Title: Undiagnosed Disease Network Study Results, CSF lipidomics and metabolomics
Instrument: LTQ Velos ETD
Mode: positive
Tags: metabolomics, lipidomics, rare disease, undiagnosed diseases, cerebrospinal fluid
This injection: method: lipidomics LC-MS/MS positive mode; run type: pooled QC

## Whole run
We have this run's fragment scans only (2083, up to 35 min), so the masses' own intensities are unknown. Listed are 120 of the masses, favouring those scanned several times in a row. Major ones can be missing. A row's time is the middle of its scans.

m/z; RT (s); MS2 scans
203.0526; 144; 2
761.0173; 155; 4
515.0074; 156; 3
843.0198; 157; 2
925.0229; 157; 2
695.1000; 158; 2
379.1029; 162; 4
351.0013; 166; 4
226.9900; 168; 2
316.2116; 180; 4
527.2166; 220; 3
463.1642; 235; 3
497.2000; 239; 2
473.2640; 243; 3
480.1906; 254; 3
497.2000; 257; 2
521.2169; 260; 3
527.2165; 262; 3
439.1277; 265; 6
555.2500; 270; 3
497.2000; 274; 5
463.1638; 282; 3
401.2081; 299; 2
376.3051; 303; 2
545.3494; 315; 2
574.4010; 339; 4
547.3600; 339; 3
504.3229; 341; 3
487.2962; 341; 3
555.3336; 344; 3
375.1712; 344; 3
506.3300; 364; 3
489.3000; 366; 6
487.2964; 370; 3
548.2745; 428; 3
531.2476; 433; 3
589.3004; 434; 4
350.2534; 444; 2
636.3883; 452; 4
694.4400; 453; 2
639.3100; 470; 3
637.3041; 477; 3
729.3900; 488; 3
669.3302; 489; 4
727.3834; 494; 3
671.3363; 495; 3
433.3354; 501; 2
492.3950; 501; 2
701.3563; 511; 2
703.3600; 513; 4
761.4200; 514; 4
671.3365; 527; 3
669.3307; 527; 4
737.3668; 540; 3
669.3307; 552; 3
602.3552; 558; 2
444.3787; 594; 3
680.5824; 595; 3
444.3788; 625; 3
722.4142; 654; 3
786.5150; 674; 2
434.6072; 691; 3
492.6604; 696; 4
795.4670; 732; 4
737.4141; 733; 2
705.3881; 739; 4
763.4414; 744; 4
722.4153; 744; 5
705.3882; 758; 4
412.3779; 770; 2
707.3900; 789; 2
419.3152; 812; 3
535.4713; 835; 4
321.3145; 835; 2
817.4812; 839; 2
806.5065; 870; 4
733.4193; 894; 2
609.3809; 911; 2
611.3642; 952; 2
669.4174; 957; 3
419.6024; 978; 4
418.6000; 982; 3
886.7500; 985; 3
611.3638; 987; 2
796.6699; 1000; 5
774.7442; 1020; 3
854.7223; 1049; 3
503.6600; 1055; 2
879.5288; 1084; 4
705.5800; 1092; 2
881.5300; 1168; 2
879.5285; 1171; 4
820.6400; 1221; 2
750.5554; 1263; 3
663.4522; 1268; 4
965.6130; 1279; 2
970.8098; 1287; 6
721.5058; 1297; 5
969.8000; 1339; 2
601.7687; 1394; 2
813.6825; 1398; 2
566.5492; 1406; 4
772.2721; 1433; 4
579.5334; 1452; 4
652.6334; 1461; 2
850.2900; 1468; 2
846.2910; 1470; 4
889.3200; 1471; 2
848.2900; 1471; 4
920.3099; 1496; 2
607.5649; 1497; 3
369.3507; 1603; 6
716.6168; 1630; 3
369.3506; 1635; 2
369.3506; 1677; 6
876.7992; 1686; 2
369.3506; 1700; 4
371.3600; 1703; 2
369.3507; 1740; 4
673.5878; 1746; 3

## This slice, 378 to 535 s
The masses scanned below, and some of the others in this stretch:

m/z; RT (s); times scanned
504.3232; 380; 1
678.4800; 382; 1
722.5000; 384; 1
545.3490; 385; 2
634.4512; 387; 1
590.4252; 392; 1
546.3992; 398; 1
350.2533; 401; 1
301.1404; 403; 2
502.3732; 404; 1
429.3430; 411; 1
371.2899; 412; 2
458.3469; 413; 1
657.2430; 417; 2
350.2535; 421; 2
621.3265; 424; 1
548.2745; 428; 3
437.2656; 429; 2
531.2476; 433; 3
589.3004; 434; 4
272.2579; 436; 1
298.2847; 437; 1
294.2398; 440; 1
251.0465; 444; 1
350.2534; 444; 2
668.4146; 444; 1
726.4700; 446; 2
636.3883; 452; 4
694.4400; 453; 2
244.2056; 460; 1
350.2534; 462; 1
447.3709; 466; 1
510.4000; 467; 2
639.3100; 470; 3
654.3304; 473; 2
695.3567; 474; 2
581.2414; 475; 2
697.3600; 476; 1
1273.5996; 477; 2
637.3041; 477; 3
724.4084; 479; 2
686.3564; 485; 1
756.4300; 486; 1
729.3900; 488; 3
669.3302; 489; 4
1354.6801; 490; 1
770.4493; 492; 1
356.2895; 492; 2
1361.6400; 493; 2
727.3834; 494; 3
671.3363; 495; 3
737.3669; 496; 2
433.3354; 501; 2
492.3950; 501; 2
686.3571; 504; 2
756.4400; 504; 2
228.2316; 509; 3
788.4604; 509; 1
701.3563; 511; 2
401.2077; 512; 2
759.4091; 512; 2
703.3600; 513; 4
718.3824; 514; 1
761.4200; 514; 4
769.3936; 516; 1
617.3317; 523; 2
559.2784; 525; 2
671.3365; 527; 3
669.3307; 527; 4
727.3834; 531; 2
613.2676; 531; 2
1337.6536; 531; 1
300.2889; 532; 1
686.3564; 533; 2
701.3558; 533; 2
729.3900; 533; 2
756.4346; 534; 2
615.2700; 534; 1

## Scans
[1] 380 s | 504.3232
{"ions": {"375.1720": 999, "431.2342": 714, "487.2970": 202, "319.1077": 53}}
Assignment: [M+NH4]+ of C29H43O4P; best candidate, uncertain: CC(C)(C)c1cc2c(c(C(C)(C)C)c1)OP(=O)(O)Oc1c(cc(C(C)(C)C)cc1C(C)(C)C)C2.
Peak formulas, by exact mass: 487.2970: C29H44O4P+ (loss of NH3); 431.2342: C25H36O4P+ (loss of C4H11N); 375.1720: C21H28O4P+; 319.1077: C17H20O4P+
Structure candidates for C29H43O4P [M+NH4]+, most likely first: CC(C)(C)c1cc2c(c(C(C)(C)C)c1)OP(=O)(O)Oc1c(cc(C(C)(C)C)cc1C(C)(C)C)C2 61%; none of these 39%

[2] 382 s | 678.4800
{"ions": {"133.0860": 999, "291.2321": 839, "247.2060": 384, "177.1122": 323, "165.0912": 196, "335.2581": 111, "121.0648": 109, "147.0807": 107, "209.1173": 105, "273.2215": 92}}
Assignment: [M+NH4]+ of C35H64O11; a weak lead is CCCCCCCCCc1ccc(OCCOCCOCCOCCOCCOCCOCCOCCOCCOCCO)cc1 or something close to it. Class: Phenol ethers.
Peak formulas, by exact mass: 335.2581: C21H35O3+; 291.2321: C19H31O2+; 273.2215: C19H29O+; 247.2060: C17H27O+; 209.1173: C12H17O3+; 177.1122: C8H17O4+; 165.0912: C10H13O2+; 147.0807: C10H11O+; 133.0860: C6H13O3+; 121.0648: C8H9O+
Structure candidates for C35H64O11 [M+NH4]+, most likely first: CCCCCCCCCc1ccc(OCCOCCOCCOCCOCCOCCOCCOCCOCCOCCO)cc1 34%; CC(C)CC(C)CC(C)c1ccc(OCCOCCOCCOCCOCCOCCOCCOCCOCCOCCO)cc1 6%; CCC(C)CCC(CC)c1ccc(OCCOCCOCCOCCOCCOCCOCCOCCOCCOCCO)cc1 6%; CCCCCCC(C)(C)c1ccc(OCCOCCOCCOCCOCCOCCOCCOCCOCCOCCO)cc1 4%; CC(C)CCCCCCc1ccc(OCCOCCOCCOCCOCCOCCOCCOCCOCCOCCO)cc1 3%; none of these 47%

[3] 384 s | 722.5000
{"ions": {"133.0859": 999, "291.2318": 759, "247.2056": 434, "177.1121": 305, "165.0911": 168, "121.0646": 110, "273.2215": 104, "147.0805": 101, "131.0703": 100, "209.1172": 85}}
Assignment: [M+NH4]+ of C37H68O12; a weak lead is CCCCCCCCCc1ccc(OCCOCCOCCOCCOCCOCCOCCOCCOCCOCCOCCO)cc1 or something close to it. This scan alone may not settle the call.
Peak formulas, by exact mass: 291.2318: C19H31O2+; 273.2215: C19H29O+; 247.2056: C17H27O+; 209.1172: C12H17O3+; 177.1121: C8H17O4+; 165.0911: C10H13O2+; 147.0805: C10H11O+; 133.0859: C6H13O3+; 131.0703: C6H11O3+; 121.0646: C8H9O+
Structure candidates for C37H68O12 [M+NH4]+, most likely first: CCCCCCCCCc1ccc(OCCOCCOCCOCCOCCOCCOCCOCCOCCOCCOCCO)cc1 28%; CCCCCCC(C)(C)c1ccc(OCCOCCOCCOCCOCCOCCOCCOCCOCCOCCOCCO)cc1 4%; CCC(C)CCC(CC)c1ccc(OCCOCCOCCOCCOCCOCCOCCOCCOCCOCCOCCO)cc1 3%; CCCCCC(C)(CC)c1ccc(OCCOCCOCCOCCOCCOCCOCCOCCOCCOCCOCCO)cc1 3%; none of these 62%

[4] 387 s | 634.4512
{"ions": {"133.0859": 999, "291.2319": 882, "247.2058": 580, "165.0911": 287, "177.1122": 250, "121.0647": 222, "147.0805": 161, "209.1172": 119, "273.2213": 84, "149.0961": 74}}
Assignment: [M+NH4]+ of C33H60O10; best candidate, uncertain: Nonoxynol-9, CCCCCCCCCc1ccc(OCCOCCOCCOCCOCCOCCOCCOCCOCCO)cc1.
Peak formulas, by exact mass: 291.2319: C19H31O2+; 273.2213: C19H29O+; 247.2058: C17H27O+; 209.1172: C12H17O3+; 177.1122: C8H17O4+; 165.0911: C10H13O2+; 149.0961: C10H13O+; 147.0805: C10H11O+; 133.0859: C6H13O3+; 121.0647: C8H9O+
Structure candidates for C33H60O10 [M+NH4]+, most likely first: Nonoxynol-9, CCCCCCCCCc1ccc(OCCOCCOCCOCCOCCOCCOCCOCCOCCO)cc1 52%; CCC(C)CCC(CC)c1ccc(OCCOCCOCCOCCOCCOCCOCCOCCOCCO)cc1 7%; CCC(C)CC(C)(CC)c1ccc(OCCOCCOCCOCCOCCOCCOCCOCCOCCO)cc1 6%; CCCCCCC(C)(C)c1ccc(OCCOCCOCCOCCOCCOCCOCCOCCOCCO)cc1 5%; none of these 30%

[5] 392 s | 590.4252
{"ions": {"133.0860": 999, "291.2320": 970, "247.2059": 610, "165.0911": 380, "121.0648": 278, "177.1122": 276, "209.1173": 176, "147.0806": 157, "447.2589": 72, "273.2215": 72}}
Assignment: [M+NH4]+ of C31H56O9; a weak lead is CCCCCCCCCc1ccc(OCCOCCOCCOCCOCCOCCOCCOCCO)cc1 or something close to it. This scan alone may not settle the call.
Peak formulas, by exact mass: 447.2589: C22H39O9+; 291.2320: C19H31O2+; 273.2215: C19H29O+; 247.2059: C17H27O+; 209.1173: C12H17O3+; 165.0911: C10H13O2+; 147.0806: C10H11O+; 121.0648: C8H9O+
Structure candidates for C31H56O9 [M+NH4]+, most likely first: CCCCCCCCCc1ccc(OCCOCCOCCOCCOCCOCCOCCOCCO)cc1 24%; CCCCCCC(C)(C)c1ccc(OCCOCCOCCOCCOCCOCCOCCOCCO)cc1 16%; none of these 60%

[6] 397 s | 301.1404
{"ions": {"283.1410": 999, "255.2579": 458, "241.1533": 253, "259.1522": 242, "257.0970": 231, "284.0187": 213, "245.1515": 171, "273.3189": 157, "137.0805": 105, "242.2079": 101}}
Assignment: Best ion formula, uncertain: C16H22NaO4+. Another ion of the same compound would help confirm this.

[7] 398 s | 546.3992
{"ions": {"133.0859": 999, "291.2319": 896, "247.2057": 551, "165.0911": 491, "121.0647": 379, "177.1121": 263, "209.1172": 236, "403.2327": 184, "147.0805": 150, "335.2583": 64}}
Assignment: [M+NH4]+ of C29H52O8; a weak lead is CCCCCCCCCc1ccc(OCCOCCOCCOCCOCCOCCOCCO)cc1 or something close to it.
Peak formulas, by exact mass: 403.2327: C20H35O8+; 291.2319: C19H31O2+; 247.2057: C17H27O+; 209.1172: C12H17O3+; 165.0911: C10H13O2+; 147.0805: C10H11O+; 121.0647: C8H9O+
Structure candidates for C29H52O8 [M+NH4]+, most likely first: CCCCCCCCCc1ccc(OCCOCCOCCOCCOCCOCCOCCO)cc1 21%; CCCCCCC(C)(C)c1ccc(OCCOCCOCCOCCOCCOCCOCCO)cc1 17%; none of these 62%

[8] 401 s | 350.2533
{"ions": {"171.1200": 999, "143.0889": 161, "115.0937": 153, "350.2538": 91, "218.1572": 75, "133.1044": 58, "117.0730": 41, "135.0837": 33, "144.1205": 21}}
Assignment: Candidate ion formulas, none certain: C21H36NOS+ 0.45. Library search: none.

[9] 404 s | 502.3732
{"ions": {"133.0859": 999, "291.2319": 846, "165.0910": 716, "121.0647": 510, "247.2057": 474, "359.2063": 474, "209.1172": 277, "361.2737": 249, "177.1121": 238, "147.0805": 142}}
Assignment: [M+NH4]+ of C27H48O7; a weak lead is CCCCCCCCCc1ccc(OCCOCCOCCOCCOCCOCCO)cc1 or something close to it. This scan alone may not settle the call.
Peak formulas, by exact mass: 359.2063: C18H31O7+; 247.2057: C17H27O+; 209.1172: C12H17O3+; 165.0910: C10H13O2+; 147.0805: C10H11O+; 121.0647: C8H9O+
Structure candidates for C27H48O7 [M+NH4]+, most likely first: CCCCCCCCCc1ccc(OCCOCCOCCOCCOCCOCCO)cc1 17%; CCCCCCC(C)(C)c1ccc(OCCOCCOCCOCCOCCOCCO)cc1 7%; none of these 76%

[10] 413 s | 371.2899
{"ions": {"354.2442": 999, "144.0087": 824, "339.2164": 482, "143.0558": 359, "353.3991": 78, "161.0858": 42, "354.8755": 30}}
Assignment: Composition C20H39N2O4+; not identified further. This scan alone may not settle the call. Some main peaks are unassigned, so the spectrum may be mixed.

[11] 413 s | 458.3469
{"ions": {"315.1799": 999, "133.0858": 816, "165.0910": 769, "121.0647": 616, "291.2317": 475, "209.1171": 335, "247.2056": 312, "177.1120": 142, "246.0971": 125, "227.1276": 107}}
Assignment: [M+NH4]+ of C25H44O6; a weak lead is CCCCCCC(C)(C)c1ccc(OCCOCCOCCOCCOCCO)cc1 or something close to it. Class: Benzene and substituted derivatives. This scan alone may not settle the call.
Peak formulas, by exact mass: 315.1799: C16H27O6+; 247.2056: C17H27O+; 246.0971: C10H16NO6+; 227.1276: C12H19O4+; 209.1171: C12H17O3+; 165.0910: C10H13O2+; 121.0647: C8H9O+
Structure candidates for C25H44O6 [M+NH4]+, most likely first: CCCCCCC(C)(C)c1ccc(OCCOCCOCCOCCOCCO)cc1 39%; CCCCCCCCCc1ccc(OCCOCCOCCOCCOCCO)cc1 10%; CCCCCC(C)(CC)c1ccc(OCCOCCOCCOCCOCCO)cc1 4%; CCC(C)CCC(CC)c1ccc(OCCOCCOCCOCCOCCO)cc1 4%; none of these 43%

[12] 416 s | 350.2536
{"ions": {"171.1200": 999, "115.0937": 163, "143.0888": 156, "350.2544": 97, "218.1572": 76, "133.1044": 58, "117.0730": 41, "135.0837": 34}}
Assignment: Candidate ion formulas, none certain: C21H36NOS+ 0.27. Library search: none.

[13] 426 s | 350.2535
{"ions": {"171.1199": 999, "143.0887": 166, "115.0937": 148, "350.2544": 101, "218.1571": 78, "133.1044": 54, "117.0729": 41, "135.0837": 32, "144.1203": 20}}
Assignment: Candidate ion formulas, none certain: C21H36NOS+ 0.37. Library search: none.

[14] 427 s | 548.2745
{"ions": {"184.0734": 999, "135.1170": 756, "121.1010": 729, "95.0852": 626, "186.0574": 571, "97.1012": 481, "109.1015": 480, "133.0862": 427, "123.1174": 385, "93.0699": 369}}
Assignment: Low-mass fragments fit 123.1174 C9H15+, 109.1015 C8H13+, 97.1012 C7H13+. No formula scored well. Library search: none.

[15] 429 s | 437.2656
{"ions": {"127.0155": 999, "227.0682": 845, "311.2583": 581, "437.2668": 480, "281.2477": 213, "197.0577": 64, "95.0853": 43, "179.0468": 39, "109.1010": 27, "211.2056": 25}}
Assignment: Candidate ion formulas, none certain: C21H42O7P+ 0.33; C23H37N2O6+ 0.19. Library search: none.

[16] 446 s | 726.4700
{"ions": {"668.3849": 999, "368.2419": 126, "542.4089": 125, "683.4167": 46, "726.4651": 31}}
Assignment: Candidate ion formulas, none certain: C35H68NO14+ 0.18. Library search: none.

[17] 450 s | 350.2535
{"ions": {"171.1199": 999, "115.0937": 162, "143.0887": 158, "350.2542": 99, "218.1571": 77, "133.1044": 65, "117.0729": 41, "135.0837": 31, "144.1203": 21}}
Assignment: Candidate ion formulas, none certain: C21H36NOS+ 0.32. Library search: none.

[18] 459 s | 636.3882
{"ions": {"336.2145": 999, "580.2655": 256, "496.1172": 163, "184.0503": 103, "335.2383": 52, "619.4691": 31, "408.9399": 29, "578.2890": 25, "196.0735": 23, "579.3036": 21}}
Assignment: Candidate ion formulas, none certain: C38H54NO7+ 0.08. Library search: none.

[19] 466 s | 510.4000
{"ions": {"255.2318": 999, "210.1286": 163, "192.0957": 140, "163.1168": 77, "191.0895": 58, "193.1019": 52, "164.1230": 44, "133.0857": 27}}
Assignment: [M+NH4]+ of C26H52O8; a weak lead is CCCCCCCCCCCCCC(=O)OCCOCCOCCOCCOCCOCCO or something close to it. Class: Fatty Acyls.
Peak formulas, by exact mass: 255.2318: C16H31O2+; 210.1286: C15H16N+

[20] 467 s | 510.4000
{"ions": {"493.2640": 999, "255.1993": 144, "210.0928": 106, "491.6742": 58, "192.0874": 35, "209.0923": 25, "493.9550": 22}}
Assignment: Composition C26H56NO8+; not identified further. This scan alone may not settle the call. Some main peaks are unassigned, so the spectrum may be mixed.

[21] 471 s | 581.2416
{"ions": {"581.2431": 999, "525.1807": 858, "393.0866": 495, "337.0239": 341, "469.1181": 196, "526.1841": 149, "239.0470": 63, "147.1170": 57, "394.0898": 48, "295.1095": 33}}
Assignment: Losses from the precursor: C4H8 to 525.1807. Low-mass fragments fit 147.1170 C11H15+. No formula scored well. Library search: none.

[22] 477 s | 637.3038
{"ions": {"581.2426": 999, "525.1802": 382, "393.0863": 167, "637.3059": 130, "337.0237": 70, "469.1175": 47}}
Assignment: Best ion formula, uncertain: C33H51O8P2+. Another ion of the same compound would help confirm this.
Peak formulas, by exact mass: 637.3059: C33H51O8P2+ precursor; 581.2426: C29H43O8P2+ (loss of C4H8); 525.1802: C25H35O8P2+; 469.1175: C21H27O8P2+; 393.0863: C15H23O8P2+

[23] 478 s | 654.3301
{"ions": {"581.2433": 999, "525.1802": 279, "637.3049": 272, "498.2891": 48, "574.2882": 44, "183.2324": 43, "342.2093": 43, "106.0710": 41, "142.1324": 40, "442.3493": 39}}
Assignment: Best ion formula, uncertain: C33H54NO8P2+.
Peak formulas, by exact mass: 637.3049: C33H51O8P2+ (loss of NH3); 581.2433: C29H43O8P2+ (loss of C4H11N); 525.1802: C25H35O8P2+
Structure candidates for C33H50O8P2 [M+NH4]+, most likely first: CC(C)(C)c1ccc(OP2(=O)OCC3(CO2)COP(=O)(Oc2ccc(C(C)(C)C)cc2C(C)(C)C)OC3)c(C(C)(C)C)c1 33%; none of these 67%

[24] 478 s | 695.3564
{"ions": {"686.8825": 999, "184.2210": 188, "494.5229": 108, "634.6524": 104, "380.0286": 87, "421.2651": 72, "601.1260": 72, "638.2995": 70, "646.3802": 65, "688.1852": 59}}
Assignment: Best ion formula, uncertain: C35H57N2O8P2+. Another ion of the same compound would help confirm this. Some main peaks are unassigned, so the spectrum may be mixed.

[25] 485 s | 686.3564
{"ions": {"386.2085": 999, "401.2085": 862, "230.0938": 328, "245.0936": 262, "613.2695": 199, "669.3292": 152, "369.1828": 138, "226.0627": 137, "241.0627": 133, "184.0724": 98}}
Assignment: Losses from the precursor: NH3 to 669.3292. Candidate ion formulas, none certain: C43H48N3O5+ 0.12. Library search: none.

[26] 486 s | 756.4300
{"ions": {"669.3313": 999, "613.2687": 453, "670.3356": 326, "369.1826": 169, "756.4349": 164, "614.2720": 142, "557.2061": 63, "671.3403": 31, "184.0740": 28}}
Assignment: No formula scored well. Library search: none.

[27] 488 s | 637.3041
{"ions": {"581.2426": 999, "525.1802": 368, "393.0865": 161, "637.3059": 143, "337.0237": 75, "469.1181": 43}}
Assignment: Best ion formula, uncertain: C33H51O8P2+. Another ion of the same compound would help confirm this.
Peak formulas, by exact mass: 637.3059: C33H51O8P2+ precursor; 581.2426: C29H43O8P2+ (loss of C4H8); 525.1802: C25H35O8P2+; 469.1181: C21H27O8P2+; 393.0865: C15H23O8P2+

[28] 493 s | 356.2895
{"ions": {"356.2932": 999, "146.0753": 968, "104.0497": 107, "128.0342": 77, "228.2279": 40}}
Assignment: Composition C19H38N3O3+; not identified further. This scan alone may not settle the call.

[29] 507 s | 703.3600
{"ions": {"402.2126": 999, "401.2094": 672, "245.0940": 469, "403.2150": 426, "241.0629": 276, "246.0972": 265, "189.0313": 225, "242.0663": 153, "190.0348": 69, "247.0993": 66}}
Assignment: Best ion formula, uncertain: C35H59O10P2+. The selected precursor is its M+2 isotope peak.

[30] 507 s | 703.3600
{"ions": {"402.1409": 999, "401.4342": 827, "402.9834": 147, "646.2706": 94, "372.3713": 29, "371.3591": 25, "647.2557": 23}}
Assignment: Best ion formula, uncertain: C35H59O10P2+. The selected precursor is its M+2 isotope peak.

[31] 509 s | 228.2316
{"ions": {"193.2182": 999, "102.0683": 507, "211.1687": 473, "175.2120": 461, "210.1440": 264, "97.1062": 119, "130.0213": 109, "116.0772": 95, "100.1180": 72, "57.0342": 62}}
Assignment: Best ion formula, uncertain: C14H30NO+. This scan alone may not settle the call. Some main peaks are unassigned, so the spectrum may be mixed.

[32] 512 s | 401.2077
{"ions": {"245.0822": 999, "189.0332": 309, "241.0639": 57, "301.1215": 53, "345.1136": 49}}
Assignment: No formula scored well. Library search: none.

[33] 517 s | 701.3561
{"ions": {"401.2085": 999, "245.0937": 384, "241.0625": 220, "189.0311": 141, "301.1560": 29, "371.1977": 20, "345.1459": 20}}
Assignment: Best ion formula, uncertain: C35H59O10P2+.
Peak formulas, by exact mass: 401.2085: C20H34O6P+; 245.0937: C11H18O4P+; 241.0625: C11H14O4P+; 189.0311: C7H10O4P+

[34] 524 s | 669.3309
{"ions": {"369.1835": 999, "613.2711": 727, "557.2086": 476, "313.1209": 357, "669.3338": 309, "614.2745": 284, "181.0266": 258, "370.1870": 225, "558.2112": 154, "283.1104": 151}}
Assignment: Losses from the precursor: C4H8 to 613.2711. Candidate ion formulas, none certain: C41H46N2NaO5+ 0.24. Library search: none.

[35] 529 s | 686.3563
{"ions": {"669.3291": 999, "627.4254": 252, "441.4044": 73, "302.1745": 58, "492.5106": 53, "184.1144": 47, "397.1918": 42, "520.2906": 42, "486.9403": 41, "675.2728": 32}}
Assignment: Best ion formula, uncertain: C38H48N5O7+.
Peak formulas, by exact mass: 669.3291: C38H45N4O7+ (loss of NH3); 520.2906: C29H38N5O4+; 397.1918: C26H25N2O2+; 302.1745: C18H24NO3+

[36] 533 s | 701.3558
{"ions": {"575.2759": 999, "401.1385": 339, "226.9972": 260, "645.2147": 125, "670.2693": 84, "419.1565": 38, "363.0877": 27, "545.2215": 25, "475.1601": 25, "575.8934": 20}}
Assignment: Best ion formula, uncertain: C35H59O10P2+. This scan alone may not settle the call. Some main peaks are unassigned, so the spectrum may be mixed.

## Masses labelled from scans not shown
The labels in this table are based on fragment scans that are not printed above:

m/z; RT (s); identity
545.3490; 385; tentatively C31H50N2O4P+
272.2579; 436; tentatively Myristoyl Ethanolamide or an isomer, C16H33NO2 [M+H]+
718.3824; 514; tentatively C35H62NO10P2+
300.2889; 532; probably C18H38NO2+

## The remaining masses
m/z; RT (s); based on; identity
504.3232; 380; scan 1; tentatively CC(C)(C)c1cc2c(c(C(C)(C)C)c1)OP(=O)(O)Oc1c(cc(C(C)(C)C)cc1C(C)(C)C)C2, C29H43O4P [M+NH4]+, usually a lab contaminant
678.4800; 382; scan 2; tentatively CCCCCCCCCc1ccc(OCCOCCOCCOCCOCCOCCOCCOCCOCCOCCO)cc1 or an isomer, C35H64O11 [M+NH4]+, usually a lab contaminant
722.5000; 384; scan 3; tentatively CCCCCCCCCc1ccc(OCCOCCOCCOCCOCCOCCOCCOCCOCCOCCOCCO)cc1 or an isomer, C37H68O12 [M+NH4]+, usually a lab contaminant
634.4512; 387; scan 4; tentatively Nonoxynol-9, C33H60O10 [M+NH4]+, usually a lab contaminant
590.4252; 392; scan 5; tentatively CCCCCCCCCc1ccc(OCCOCCOCCOCCOCCOCCOCCOCCO)cc1 or an isomer, C31H56O9 [M+NH4]+, usually a lab contaminant
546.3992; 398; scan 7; tentatively CCCCCCCCCc1ccc(OCCOCCOCCOCCOCCOCCOCCO)cc1 or an isomer, C29H52O8 [M+NH4]+, usually a lab contaminant
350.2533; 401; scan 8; unlabelled
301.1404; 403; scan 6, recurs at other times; tentatively C16H22NaO4+ (perhaps background, or a peak's tail)
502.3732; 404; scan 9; tentatively CCCCCCCCCc1ccc(OCCOCCOCCOCCOCCOCCO)cc1 or an isomer, C27H48O7 [M+NH4]+, usually a lab contaminant
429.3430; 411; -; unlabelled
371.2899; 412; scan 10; probably C20H39N2O4+ (the spectrum may be mixed)
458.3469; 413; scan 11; tentatively CCCCCCC(C)(C)c1ccc(OCCOCCOCCOCCOCCO)cc1 or an isomer, C25H44O6 [M+NH4]+, usually a lab contaminant
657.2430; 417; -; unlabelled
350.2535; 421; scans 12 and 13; unlabelled
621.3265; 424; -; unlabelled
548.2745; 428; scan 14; unlabelled
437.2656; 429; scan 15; unlabelled
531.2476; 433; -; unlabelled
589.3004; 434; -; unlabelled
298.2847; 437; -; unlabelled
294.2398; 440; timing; probably [M+Na]+ of the molecule that gives 272.2579 (tentatively Myristoyl Ethanolamide or an isomer)
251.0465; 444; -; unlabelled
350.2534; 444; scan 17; unlabelled
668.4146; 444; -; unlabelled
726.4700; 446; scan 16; unlabelled
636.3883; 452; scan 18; unlabelled
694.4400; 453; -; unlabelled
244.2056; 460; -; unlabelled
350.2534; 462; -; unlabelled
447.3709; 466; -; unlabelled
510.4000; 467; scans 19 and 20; tentatively CCCCCCCCCCCCCC(=O)OCCOCCOCCOCCOCCOCCO or an isomer, C26H52O8 [M+NH4]+, usually a lab contaminant
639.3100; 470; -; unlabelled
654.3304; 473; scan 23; tentatively C33H54NO8P2+
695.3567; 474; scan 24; tentatively C35H57N2O8P2+ (the spectrum may be mixed)
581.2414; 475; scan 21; unlabelled
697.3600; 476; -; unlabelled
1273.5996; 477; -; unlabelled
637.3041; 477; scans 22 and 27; tentatively C33H51O8P2+
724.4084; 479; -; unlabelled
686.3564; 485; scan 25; unlabelled
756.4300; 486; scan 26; unlabelled
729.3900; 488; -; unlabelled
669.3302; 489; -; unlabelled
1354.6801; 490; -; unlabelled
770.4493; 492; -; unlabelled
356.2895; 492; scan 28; probably C19H38N3O3+
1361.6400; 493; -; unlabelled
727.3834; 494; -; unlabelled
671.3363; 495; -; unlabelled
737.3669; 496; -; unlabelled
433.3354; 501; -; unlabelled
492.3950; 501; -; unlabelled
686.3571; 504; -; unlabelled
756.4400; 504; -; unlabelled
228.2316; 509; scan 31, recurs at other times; tentatively C14H30NO+ (the spectrum may be mixed) (perhaps background, or a peak's tail)
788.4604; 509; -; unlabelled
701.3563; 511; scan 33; tentatively C35H59O10P2+
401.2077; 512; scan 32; unlabelled
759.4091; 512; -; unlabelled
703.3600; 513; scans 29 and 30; perhaps an isotope peak of C35H59O10P2+
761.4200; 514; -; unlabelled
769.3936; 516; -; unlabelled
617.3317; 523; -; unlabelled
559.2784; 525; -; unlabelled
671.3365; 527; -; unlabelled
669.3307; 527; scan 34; unlabelled
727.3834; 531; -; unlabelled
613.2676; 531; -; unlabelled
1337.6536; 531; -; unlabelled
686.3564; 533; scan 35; tentatively C38H48N5O7+
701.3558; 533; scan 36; tentatively C35H59O10P2+ (the spectrum may be mixed)
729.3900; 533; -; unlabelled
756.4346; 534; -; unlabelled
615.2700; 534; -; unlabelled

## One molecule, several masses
- At 436 s, 2 masses probably come from one molecule, tentatively Myristoyl Ethanolamide or an isomer (C16H33NO2): 272.2579 [M+H]+ and 294.2398 [M+Na]+.